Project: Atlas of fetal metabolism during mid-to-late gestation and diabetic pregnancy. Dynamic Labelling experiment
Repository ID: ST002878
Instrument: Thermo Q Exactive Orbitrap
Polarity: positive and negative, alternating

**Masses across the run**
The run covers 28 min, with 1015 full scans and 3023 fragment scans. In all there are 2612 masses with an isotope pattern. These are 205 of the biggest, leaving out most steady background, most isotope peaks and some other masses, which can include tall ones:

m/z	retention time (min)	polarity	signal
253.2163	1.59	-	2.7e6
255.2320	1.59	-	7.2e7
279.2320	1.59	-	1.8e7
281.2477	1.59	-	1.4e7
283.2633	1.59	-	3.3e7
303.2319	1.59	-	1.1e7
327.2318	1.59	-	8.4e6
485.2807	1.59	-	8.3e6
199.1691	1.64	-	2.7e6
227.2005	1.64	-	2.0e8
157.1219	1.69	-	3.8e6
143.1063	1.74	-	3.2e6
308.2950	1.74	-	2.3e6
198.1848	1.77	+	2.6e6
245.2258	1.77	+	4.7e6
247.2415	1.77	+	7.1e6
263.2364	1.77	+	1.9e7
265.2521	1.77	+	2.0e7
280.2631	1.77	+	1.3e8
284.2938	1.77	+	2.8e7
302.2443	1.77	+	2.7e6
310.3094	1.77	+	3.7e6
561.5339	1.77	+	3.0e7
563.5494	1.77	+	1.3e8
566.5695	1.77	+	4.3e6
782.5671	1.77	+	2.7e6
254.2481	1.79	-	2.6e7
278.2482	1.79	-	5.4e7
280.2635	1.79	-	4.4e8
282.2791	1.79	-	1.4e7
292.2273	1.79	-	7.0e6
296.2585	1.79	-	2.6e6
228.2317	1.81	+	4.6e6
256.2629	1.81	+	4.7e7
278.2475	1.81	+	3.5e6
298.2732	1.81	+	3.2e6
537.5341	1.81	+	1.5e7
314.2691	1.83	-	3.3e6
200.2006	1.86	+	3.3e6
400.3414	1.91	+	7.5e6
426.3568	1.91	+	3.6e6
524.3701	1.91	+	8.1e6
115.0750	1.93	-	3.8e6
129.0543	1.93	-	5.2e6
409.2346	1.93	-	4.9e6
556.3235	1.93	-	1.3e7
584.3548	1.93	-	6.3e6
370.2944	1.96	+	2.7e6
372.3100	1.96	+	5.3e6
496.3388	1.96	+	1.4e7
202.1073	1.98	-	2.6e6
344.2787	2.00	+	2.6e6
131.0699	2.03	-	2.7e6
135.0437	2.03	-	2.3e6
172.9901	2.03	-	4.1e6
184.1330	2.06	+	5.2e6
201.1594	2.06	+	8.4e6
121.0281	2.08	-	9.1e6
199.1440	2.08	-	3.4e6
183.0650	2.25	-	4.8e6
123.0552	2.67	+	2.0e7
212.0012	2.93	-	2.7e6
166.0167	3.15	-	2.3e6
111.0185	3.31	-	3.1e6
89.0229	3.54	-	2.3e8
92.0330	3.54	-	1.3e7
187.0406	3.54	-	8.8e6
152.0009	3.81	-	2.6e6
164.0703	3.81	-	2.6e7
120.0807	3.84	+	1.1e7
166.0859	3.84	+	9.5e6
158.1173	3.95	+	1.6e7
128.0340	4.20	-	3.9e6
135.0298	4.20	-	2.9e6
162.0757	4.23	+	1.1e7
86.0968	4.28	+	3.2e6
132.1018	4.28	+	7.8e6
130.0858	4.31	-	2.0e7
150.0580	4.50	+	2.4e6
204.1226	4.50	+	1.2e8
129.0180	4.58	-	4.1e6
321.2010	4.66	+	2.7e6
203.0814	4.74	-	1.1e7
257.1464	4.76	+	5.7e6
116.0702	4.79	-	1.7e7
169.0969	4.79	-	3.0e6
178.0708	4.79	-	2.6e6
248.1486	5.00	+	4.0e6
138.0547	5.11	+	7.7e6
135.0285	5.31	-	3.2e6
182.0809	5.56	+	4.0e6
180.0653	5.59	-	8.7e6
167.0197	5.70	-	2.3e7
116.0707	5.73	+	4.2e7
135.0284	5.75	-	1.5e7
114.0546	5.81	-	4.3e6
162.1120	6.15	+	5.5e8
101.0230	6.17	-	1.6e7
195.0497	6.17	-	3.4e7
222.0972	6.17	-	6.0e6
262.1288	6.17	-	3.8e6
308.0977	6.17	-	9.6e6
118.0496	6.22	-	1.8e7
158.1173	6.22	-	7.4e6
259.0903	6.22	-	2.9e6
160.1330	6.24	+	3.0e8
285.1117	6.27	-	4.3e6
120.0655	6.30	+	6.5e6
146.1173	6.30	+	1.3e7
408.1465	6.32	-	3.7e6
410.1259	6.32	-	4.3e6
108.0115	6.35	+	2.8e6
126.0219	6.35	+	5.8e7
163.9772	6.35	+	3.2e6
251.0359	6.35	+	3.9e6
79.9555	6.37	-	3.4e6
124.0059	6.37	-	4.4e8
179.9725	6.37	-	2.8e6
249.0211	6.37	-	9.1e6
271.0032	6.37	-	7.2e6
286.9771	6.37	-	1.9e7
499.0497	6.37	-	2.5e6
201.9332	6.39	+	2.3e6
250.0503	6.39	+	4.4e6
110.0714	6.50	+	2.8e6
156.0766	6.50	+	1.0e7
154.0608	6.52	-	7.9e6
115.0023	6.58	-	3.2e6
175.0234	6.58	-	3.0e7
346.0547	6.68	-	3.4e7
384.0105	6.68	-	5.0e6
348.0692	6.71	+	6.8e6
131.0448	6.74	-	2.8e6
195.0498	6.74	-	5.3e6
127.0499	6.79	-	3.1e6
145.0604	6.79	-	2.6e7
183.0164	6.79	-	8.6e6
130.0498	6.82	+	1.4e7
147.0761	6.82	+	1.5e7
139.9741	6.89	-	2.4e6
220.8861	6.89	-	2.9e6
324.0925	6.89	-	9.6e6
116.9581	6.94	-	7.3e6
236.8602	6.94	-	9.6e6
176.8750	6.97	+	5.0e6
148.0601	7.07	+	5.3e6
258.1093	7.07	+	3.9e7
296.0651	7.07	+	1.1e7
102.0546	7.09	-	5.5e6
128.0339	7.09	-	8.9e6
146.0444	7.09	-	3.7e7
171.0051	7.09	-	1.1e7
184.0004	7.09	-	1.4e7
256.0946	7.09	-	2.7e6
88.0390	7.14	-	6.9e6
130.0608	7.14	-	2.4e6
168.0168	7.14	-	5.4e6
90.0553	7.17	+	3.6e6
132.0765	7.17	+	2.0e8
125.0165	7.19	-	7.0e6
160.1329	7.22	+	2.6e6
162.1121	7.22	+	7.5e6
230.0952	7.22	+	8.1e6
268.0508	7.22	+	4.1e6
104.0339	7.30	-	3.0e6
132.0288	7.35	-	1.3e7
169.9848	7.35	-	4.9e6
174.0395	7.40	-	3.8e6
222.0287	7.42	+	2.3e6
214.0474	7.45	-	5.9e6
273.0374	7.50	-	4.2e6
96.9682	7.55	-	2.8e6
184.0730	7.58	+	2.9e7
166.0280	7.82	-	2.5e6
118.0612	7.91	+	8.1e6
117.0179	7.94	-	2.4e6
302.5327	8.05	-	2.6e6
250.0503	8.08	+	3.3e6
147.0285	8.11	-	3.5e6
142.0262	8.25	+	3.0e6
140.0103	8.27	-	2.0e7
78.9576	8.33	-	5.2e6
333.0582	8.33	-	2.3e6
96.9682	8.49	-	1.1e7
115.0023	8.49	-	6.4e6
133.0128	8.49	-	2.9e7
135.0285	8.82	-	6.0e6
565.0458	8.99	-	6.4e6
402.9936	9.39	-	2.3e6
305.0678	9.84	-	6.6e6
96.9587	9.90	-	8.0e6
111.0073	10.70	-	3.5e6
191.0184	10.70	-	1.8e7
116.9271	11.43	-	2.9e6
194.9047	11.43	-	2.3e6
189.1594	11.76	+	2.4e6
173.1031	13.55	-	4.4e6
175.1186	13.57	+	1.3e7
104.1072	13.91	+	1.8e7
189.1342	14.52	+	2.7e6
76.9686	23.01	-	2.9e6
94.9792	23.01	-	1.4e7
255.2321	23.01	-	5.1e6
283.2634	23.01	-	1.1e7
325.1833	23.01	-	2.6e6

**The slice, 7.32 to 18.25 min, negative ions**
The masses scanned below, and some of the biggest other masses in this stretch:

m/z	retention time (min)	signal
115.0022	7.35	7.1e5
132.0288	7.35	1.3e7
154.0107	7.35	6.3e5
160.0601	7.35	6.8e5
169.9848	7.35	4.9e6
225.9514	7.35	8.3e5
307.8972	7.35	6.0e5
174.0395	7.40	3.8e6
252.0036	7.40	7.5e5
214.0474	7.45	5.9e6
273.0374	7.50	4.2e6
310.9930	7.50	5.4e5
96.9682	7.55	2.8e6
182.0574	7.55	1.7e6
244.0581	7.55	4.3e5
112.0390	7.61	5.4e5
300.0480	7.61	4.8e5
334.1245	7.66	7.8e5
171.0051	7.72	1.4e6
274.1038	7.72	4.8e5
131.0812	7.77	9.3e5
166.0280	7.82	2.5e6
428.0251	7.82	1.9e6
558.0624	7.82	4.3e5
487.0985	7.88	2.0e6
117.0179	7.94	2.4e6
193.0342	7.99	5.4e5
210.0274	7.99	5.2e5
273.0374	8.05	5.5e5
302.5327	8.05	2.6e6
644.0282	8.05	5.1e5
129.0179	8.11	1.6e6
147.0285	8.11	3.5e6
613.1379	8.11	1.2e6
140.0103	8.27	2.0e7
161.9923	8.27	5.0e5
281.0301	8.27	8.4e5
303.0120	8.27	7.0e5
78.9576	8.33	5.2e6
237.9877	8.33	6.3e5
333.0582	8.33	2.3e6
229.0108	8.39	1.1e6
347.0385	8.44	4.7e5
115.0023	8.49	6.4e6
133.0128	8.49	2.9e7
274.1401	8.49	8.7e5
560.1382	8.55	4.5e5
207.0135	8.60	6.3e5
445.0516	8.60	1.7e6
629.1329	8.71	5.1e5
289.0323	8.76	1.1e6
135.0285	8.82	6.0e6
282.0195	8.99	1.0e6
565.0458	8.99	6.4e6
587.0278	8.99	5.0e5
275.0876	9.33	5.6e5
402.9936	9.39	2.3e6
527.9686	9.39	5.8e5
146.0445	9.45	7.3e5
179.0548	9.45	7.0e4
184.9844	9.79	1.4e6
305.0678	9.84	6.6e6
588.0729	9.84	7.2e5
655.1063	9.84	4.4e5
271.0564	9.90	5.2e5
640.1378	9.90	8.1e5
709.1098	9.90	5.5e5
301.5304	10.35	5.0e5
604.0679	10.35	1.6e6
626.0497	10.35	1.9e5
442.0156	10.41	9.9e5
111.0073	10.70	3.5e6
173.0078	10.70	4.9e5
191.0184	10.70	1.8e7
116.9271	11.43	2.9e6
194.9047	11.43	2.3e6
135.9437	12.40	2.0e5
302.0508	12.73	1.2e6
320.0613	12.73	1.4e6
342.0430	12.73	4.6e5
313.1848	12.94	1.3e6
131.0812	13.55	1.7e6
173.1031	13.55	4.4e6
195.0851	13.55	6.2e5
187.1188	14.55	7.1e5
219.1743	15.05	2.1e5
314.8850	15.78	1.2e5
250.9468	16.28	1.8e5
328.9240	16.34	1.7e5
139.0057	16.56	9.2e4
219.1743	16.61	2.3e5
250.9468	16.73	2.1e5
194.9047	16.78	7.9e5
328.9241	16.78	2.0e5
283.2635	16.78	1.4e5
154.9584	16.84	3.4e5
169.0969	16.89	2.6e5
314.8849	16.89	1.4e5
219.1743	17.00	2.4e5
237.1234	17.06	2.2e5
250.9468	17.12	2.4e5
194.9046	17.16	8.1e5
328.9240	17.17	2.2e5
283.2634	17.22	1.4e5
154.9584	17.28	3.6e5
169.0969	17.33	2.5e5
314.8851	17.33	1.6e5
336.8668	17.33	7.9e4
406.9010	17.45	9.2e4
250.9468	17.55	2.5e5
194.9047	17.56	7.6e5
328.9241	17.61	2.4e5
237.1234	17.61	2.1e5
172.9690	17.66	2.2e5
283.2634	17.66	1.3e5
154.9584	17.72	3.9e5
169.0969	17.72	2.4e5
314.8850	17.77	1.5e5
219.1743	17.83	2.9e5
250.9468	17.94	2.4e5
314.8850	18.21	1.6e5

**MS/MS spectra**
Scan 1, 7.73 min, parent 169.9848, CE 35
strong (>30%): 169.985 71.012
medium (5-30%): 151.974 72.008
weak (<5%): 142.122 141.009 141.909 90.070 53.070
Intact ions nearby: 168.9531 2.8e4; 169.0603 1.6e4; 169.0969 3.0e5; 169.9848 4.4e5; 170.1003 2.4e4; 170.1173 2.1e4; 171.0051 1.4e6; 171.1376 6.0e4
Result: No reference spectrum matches. No formula scored well. Precursor loses H2O to 151.974, H3PO4 to 72.008.

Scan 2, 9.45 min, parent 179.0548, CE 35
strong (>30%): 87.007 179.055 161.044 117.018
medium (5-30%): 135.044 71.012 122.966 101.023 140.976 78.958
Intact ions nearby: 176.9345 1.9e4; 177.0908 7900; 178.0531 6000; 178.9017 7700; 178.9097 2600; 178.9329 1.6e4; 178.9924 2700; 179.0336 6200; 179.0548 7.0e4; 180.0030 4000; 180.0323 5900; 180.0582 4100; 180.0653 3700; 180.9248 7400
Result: Ion formula probably C6H11O6-.

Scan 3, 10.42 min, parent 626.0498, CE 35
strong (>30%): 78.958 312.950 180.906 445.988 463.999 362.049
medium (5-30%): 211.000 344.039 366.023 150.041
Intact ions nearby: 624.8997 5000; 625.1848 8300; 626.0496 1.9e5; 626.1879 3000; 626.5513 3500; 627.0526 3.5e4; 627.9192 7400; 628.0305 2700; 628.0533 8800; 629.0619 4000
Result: The ion is C16H23N5NaO16P2-. Estimated probability 0.98. Likely class: Purine nucleotides. Another ion of the same compound would help confirm this.

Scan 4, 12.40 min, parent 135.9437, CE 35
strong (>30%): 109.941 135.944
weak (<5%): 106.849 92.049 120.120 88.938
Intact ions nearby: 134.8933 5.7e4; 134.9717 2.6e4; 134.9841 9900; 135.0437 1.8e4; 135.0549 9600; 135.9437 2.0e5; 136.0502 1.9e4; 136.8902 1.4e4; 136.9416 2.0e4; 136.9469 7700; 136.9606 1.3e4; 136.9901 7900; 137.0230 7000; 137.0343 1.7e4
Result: Likely inorganic or metal-containing ion. Estimated probability 0.65.

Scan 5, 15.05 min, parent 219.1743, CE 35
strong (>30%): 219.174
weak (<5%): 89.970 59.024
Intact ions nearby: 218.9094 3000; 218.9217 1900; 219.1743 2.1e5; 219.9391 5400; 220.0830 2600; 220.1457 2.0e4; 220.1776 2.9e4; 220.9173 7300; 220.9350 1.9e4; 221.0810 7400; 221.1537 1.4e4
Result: Ion formula probably C15H23O-. A better scan would help confirm this.

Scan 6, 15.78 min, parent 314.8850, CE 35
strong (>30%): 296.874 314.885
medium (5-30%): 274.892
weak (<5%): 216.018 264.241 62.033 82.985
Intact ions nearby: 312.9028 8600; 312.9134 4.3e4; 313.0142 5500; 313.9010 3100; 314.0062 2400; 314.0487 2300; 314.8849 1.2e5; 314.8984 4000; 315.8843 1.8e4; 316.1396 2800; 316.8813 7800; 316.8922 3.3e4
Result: Likely inorganic or metal-containing ion. Estimated probability 0.65.

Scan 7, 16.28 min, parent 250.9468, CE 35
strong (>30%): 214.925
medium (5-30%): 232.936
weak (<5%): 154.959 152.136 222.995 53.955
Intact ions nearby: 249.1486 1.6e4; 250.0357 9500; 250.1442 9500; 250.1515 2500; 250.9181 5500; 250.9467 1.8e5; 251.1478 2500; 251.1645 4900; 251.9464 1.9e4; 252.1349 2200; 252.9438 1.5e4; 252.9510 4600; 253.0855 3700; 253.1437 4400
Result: Likely inorganic or metal-containing ion. Estimated probability 0.80.

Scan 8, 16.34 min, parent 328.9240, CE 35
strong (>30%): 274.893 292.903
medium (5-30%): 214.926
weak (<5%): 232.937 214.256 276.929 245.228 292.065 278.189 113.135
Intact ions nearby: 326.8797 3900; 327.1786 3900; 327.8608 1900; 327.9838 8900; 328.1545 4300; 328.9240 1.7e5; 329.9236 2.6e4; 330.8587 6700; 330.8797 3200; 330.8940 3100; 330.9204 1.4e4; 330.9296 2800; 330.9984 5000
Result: Likely inorganic or metal-containing ion. Estimated probability 0.80.

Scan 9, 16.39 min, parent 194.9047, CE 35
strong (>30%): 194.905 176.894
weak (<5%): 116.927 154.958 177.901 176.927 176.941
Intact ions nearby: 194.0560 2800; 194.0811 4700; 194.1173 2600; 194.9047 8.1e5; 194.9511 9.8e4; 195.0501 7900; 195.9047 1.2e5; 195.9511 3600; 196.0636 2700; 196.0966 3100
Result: Likely inorganic or metal-containing ion. Estimated probability 0.80.

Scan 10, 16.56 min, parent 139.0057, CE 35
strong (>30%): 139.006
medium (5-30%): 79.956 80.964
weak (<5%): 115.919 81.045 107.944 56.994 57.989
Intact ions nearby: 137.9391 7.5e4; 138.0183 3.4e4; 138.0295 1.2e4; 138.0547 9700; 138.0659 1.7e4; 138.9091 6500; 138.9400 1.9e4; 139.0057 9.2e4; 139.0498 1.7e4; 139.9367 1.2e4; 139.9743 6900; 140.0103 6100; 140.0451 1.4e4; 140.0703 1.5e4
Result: Likely inorganic or metal-containing ion. A better scan would help confirm this. Estimated probability 0.78.

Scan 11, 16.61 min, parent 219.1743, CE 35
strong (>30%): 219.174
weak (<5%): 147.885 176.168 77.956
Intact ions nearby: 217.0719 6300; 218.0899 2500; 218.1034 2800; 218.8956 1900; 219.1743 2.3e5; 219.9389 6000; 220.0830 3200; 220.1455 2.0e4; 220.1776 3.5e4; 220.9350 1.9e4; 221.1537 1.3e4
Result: Ion formula probably C15H23O-.

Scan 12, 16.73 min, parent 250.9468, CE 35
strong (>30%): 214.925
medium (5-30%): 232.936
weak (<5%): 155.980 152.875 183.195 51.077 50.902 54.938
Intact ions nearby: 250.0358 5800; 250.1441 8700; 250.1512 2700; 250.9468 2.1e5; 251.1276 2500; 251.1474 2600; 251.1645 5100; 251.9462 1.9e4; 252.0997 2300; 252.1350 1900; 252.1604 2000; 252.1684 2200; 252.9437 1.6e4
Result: Likely inorganic or metal-containing ion. Estimated probability 0.80.

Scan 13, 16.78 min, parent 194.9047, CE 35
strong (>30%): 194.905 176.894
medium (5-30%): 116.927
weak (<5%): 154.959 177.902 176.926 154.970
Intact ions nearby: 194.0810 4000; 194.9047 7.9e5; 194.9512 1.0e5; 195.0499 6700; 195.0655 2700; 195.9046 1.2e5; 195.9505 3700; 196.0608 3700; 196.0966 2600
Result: Likely inorganic or metal-containing ion. Estimated probability 0.80.

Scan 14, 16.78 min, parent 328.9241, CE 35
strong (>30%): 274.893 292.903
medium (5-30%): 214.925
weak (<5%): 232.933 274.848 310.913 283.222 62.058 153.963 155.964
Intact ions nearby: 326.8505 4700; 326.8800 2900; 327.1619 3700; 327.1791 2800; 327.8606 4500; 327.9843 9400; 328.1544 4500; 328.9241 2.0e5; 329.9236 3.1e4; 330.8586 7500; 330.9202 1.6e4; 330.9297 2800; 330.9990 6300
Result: Likely inorganic or metal-containing ion. Estimated probability 0.80.

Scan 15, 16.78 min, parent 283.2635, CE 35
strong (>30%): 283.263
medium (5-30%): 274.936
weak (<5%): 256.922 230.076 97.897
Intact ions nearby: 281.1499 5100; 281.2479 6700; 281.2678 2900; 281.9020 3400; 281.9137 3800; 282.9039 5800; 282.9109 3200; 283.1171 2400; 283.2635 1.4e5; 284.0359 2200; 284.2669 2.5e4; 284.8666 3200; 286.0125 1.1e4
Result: The ion is C18H35O2-.

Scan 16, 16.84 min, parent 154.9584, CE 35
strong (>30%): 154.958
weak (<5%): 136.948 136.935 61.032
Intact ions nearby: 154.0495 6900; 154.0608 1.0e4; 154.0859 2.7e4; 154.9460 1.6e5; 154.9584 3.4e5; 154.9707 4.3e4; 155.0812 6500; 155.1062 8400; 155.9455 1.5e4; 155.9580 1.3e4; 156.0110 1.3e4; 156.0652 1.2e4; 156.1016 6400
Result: Likely inorganic or metal-containing ion. A better scan would help confirm this. Estimated probability 0.78.

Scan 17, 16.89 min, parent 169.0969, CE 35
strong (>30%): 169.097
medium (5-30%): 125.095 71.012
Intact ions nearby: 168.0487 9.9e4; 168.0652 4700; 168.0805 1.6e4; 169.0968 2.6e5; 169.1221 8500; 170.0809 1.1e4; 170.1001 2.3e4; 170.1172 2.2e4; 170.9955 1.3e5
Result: The ion is C8H13N2O2-. A better scan would help confirm this.

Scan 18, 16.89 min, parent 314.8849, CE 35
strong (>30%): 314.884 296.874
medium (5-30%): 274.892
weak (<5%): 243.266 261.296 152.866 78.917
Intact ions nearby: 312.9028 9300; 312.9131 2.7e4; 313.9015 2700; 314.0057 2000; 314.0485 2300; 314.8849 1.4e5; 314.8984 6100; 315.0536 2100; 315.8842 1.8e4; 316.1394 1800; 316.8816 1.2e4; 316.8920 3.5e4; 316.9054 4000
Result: Likely inorganic or metal-containing ion. Estimated probability 0.65.

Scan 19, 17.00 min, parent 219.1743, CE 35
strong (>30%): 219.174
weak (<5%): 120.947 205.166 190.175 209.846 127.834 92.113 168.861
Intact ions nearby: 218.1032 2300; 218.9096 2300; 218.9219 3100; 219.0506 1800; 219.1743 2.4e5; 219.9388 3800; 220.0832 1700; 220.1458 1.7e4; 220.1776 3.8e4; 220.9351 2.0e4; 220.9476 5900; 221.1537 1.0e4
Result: Ion formula probably C15H23O-. A better scan would help confirm this.

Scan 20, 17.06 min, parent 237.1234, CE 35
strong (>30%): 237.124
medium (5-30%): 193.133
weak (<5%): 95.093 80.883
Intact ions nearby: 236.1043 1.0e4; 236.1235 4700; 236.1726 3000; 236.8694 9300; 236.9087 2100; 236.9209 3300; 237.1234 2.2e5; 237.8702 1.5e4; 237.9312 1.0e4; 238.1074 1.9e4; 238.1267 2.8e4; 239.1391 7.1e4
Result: Ion formula probably C12H17N2O3-. A better scan would help confirm this.

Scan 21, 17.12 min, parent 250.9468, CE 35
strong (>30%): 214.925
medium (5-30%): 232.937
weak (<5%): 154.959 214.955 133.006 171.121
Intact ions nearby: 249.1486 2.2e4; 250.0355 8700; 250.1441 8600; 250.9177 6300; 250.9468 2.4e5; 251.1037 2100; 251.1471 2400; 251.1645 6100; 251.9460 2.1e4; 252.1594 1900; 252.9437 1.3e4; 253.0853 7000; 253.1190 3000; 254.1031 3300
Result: Likely inorganic or metal-containing ion. Estimated probability 0.80.

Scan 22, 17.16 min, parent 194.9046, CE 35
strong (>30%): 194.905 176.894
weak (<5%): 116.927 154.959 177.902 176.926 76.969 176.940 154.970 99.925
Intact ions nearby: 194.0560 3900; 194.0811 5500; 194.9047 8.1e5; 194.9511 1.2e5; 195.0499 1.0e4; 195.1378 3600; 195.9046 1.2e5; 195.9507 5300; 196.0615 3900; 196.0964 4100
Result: Likely inorganic or metal-containing ion. Estimated probability 0.80.

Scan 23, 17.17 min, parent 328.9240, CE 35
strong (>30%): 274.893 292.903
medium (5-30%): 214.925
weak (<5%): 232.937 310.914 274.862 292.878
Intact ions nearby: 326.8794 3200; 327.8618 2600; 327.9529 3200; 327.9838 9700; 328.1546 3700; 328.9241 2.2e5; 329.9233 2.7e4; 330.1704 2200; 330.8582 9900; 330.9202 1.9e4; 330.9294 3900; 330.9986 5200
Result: Likely inorganic or metal-containing ion. Estimated probability 0.80.

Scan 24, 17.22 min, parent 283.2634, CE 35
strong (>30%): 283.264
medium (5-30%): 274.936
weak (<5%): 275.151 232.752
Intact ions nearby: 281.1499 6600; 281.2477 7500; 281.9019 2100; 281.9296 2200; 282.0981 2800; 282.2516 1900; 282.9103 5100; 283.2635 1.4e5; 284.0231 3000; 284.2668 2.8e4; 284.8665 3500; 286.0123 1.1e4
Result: The ion is C18H35O2-.

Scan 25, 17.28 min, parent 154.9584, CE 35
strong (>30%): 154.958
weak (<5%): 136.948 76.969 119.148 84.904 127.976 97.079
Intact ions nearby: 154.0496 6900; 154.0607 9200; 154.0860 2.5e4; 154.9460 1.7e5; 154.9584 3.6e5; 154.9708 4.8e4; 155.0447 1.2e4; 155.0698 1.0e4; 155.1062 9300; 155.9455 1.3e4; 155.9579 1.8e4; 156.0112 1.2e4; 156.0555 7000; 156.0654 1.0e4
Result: Likely inorganic or metal-containing ion. Estimated probability 0.65.

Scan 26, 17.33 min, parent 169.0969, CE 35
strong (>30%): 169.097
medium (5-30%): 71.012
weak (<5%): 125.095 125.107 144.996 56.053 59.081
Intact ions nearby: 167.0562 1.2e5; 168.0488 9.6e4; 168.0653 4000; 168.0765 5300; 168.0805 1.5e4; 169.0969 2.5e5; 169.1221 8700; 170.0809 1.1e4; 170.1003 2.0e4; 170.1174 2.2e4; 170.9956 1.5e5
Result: The ion is C8H13N2O2-. A better scan would help confirm this.

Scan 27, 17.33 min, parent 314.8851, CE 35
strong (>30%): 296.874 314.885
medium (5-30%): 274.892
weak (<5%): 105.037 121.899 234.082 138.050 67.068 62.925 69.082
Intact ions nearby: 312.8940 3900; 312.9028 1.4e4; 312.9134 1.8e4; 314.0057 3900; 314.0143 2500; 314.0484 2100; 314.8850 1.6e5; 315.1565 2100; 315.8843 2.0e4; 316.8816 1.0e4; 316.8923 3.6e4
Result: Likely inorganic or metal-containing ion. Estimated probability 0.65.

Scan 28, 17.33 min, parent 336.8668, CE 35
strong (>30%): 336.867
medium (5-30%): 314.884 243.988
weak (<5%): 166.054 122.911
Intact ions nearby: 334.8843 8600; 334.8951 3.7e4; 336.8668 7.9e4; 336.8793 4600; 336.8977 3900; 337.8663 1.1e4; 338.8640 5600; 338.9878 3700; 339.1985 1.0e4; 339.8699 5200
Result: Likely inorganic or metal-containing ion. Estimated probability 0.65.

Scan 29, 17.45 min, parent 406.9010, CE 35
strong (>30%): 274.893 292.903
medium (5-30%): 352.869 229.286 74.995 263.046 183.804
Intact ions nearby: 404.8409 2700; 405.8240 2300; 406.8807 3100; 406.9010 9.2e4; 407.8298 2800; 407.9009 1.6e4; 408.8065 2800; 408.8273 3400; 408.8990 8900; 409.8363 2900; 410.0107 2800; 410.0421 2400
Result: Likely inorganic or metal-containing ion. Estimated probability 0.80.

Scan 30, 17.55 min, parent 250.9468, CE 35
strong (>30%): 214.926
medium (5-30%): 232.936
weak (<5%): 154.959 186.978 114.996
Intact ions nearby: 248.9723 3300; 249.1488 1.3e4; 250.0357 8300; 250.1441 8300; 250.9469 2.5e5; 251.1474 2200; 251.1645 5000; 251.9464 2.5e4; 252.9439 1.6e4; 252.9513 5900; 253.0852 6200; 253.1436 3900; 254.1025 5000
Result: Likely inorganic or metal-containing ion. Estimated probability 0.80.

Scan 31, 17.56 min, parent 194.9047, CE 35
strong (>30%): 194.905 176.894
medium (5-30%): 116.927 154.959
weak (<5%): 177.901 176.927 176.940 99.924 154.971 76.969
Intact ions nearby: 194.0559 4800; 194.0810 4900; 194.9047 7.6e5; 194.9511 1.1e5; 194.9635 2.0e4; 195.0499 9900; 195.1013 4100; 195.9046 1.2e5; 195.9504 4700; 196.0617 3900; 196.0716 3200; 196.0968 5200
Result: Likely inorganic or metal-containing ion. Estimated probability 0.80.

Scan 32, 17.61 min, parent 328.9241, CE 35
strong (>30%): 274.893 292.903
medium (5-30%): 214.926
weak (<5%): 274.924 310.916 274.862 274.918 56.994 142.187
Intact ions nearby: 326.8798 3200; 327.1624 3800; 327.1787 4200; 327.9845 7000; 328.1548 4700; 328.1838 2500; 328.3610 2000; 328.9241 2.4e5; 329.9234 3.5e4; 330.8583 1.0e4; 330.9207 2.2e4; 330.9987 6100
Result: Likely inorganic or metal-containing ion. Estimated probability 0.80.

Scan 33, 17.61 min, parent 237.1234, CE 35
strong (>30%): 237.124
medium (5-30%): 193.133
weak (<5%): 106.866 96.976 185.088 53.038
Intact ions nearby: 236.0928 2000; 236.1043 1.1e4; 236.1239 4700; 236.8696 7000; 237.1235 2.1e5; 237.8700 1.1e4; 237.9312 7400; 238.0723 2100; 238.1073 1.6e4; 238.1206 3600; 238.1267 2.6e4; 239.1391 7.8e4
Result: The ion is C12H17N2O3-. A better scan would help confirm this.

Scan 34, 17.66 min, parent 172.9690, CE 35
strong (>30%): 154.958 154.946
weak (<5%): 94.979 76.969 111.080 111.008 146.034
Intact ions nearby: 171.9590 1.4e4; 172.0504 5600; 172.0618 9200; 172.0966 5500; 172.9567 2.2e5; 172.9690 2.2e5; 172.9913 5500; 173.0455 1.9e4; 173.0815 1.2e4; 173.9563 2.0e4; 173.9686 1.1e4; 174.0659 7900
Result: Likely inorganic or metal-containing ion. Estimated probability 0.80. The spectrum may be mixed.

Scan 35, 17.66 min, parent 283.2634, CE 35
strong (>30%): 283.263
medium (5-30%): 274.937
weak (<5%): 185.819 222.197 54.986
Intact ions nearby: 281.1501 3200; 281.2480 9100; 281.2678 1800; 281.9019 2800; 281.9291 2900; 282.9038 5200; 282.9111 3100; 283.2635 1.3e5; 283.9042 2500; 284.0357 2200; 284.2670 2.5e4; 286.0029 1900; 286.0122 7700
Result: The ion is C18H35O2-.

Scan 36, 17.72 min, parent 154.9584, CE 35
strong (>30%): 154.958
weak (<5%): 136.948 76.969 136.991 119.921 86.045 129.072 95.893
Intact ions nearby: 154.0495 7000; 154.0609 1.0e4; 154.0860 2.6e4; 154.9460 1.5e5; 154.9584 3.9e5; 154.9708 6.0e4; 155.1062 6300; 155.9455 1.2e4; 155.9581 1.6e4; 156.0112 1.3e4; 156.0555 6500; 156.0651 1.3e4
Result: Likely inorganic or metal-containing ion. A better scan would help confirm this. Estimated probability 0.78.

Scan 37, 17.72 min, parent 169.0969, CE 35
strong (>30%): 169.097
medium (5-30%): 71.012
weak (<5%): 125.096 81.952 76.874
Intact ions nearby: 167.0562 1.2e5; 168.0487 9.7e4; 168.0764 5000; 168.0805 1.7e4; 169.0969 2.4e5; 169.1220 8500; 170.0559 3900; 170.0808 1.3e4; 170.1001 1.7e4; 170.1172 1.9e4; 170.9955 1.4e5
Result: Ion formula probably C8H13N2O2-. A better scan would help confirm this.

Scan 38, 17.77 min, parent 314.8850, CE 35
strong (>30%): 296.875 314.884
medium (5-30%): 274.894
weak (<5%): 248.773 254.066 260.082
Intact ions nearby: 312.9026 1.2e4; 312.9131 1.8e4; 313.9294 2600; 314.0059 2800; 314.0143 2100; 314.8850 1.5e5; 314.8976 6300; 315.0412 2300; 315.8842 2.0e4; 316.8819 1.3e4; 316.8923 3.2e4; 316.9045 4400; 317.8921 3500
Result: Likely inorganic or metal-containing ion. Estimated probability 0.65.

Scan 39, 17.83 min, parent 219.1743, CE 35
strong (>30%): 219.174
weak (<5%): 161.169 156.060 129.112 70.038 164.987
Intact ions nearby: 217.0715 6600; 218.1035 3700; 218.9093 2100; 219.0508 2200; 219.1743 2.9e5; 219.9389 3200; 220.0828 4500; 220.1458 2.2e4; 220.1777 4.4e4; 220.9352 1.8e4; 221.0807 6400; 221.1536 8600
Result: Ion formula probably C15H23O-.

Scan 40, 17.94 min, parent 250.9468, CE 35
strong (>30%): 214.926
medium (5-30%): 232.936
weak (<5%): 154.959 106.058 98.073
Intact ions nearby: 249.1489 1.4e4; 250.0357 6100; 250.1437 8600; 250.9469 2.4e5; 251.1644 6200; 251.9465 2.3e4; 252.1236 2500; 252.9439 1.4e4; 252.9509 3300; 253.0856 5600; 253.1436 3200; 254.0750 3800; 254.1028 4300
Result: Likely inorganic or metal-containing ion. Estimated probability 0.80.

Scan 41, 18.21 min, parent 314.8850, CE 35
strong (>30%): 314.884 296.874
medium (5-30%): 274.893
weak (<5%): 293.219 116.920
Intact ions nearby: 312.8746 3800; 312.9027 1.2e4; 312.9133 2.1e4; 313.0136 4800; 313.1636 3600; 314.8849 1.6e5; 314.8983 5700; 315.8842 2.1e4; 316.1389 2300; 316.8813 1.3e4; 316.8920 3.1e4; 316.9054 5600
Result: Likely inorganic or metal-containing ion. Estimated probability 0.65.

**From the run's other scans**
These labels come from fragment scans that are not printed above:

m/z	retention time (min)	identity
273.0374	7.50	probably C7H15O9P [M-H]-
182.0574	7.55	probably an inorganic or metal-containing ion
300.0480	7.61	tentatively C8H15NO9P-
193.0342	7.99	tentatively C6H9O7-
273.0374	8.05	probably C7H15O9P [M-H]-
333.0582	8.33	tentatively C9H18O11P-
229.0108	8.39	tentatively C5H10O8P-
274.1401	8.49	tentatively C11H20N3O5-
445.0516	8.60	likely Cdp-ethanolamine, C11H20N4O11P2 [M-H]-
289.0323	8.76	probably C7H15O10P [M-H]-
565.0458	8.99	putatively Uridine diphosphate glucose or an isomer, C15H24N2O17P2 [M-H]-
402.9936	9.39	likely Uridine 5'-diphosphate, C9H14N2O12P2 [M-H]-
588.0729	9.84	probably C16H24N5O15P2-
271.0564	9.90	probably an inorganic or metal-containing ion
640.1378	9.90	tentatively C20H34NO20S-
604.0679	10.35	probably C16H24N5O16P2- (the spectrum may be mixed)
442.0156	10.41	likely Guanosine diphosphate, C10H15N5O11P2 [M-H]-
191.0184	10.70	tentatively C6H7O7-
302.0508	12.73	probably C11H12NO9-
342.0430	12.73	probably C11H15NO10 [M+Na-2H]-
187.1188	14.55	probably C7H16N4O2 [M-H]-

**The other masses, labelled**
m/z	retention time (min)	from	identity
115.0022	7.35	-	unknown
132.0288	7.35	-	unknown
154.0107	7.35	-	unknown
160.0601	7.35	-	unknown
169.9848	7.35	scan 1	unknown
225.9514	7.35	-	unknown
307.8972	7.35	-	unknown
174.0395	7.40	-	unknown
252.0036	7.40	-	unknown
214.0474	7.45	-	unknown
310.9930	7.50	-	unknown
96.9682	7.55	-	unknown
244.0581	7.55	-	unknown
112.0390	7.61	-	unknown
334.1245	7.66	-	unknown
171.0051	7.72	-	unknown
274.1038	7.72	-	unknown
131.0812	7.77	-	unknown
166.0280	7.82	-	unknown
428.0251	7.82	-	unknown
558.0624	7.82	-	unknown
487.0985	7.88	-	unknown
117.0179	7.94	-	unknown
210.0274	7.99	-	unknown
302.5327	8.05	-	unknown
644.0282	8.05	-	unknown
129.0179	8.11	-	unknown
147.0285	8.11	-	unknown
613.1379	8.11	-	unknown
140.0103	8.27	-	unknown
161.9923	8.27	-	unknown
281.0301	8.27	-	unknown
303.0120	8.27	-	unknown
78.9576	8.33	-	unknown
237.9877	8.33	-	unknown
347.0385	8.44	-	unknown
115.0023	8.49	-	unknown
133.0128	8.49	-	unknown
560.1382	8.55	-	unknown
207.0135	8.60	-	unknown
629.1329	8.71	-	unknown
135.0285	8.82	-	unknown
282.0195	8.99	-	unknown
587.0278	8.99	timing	probably [M+Na-2H]- of the molecule that gives 565.0458 (putatively Uridine diphosphate glucose or an isomer)
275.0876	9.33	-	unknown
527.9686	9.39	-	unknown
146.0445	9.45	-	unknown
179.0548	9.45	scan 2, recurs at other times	tentatively C6H11O6- (perhaps background, or a peak's tail)
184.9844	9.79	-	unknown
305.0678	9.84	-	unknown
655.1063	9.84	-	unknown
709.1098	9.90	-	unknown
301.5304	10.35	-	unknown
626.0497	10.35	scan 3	probably C16H23N5NaO16P2-
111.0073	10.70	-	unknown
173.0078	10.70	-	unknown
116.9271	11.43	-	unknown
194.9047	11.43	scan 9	probably an inorganic or metal-containing ion
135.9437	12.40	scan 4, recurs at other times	probably an inorganic or metal-containing ion (perhaps background, or a peak's tail)
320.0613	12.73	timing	probably [M-H]- of the molecule that gives 342.0430 (C11H15NO10)
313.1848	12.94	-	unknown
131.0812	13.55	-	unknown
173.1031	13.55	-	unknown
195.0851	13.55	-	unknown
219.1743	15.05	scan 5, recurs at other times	tentatively C15H23O- (perhaps background, or a peak's tail)
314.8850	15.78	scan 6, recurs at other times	probably an inorganic or metal-containing ion (perhaps background, or a peak's tail)
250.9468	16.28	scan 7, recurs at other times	probably an inorganic or metal-containing ion (perhaps background, or a peak's tail)
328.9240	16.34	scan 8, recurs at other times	probably an inorganic or metal-containing ion (perhaps background, or a peak's tail)
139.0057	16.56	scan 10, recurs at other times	probably an inorganic or metal-containing ion (perhaps background, or a peak's tail)
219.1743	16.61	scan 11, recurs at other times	tentatively C15H23O- (perhaps background, or a peak's tail)
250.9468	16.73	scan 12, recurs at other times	probably an inorganic or metal-containing ion (perhaps background, or a peak's tail)
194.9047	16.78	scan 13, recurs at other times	probably an inorganic or metal-containing ion (perhaps background, or a peak's tail)
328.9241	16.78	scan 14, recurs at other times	probably an inorganic or metal-containing ion (perhaps background, or a peak's tail)
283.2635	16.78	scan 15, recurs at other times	probably C18H35O2- (perhaps background, or a peak's tail)
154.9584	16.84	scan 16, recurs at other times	probably an inorganic or metal-containing ion (perhaps background, or a peak's tail)
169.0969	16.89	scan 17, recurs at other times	probably C8H13N2O2- (perhaps background, or a peak's tail)
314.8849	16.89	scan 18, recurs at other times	probably an inorganic or metal-containing ion (perhaps background, or a peak's tail)
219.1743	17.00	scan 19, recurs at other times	tentatively C15H23O- (perhaps background, or a peak's tail)
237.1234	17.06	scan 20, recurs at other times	tentatively C12H17N2O3- (perhaps background, or a peak's tail)
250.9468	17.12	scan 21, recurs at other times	probably an inorganic or metal-containing ion (perhaps background, or a peak's tail)
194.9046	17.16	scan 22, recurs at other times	probably an inorganic or metal-containing ion (perhaps background, or a peak's tail)
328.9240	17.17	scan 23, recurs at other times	probably an inorganic or metal-containing ion (perhaps background, or a peak's tail)
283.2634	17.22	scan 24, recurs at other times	probably C18H35O2- (perhaps background, or a peak's tail)
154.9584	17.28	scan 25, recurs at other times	probably an inorganic or metal-containing ion (perhaps background, or a peak's tail)
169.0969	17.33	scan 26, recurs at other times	probably C8H13N2O2- (perhaps background, or a peak's tail)
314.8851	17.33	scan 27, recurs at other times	probably an inorganic or metal-containing ion (perhaps background, or a peak's tail)
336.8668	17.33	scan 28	probably an inorganic or metal-containing ion
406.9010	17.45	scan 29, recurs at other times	probably an inorganic or metal-containing ion (perhaps background, or a peak's tail)
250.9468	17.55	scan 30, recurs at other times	probably an inorganic or metal-containing ion (perhaps background, or a peak's tail)
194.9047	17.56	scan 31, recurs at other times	probably an inorganic or metal-containing ion (perhaps background, or a peak's tail)
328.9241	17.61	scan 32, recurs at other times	probably an inorganic or metal-containing ion (perhaps background, or a peak's tail)
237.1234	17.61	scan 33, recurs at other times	probably C12H17N2O3- (perhaps background, or a peak's tail)
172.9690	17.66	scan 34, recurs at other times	probably an inorganic or metal-containing ion (perhaps background, or a peak's tail)
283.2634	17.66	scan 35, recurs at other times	probably C18H35O2- (perhaps background, or a peak's tail)
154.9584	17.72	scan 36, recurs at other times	probably an inorganic or metal-containing ion (perhaps background, or a peak's tail)
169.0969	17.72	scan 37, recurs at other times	tentatively C8H13N2O2- (perhaps background, or a peak's tail)
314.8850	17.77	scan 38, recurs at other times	probably an inorganic or metal-containing ion (perhaps background, or a peak's tail)
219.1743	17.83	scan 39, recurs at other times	tentatively C15H23O- (perhaps background, or a peak's tail)
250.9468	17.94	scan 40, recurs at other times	probably an inorganic or metal-containing ion (perhaps background, or a peak's tail)
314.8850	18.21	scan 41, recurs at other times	probably an inorganic or metal-containing ion (perhaps background, or a peak's tail)

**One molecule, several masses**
- At 8.99 min, 2 masses probably come from one molecule, putatively Uridine diphosphate glucose or an isomer (C15H24N2O17P2): 565.0458 [M-H]- and 587.0278 [M+Na-2H]-.
- At 12.73 min, 2 masses probably come from one molecule, C11H15NO10: 342.0430 [M+Na-2H]- and 320.0613 [M-H]-.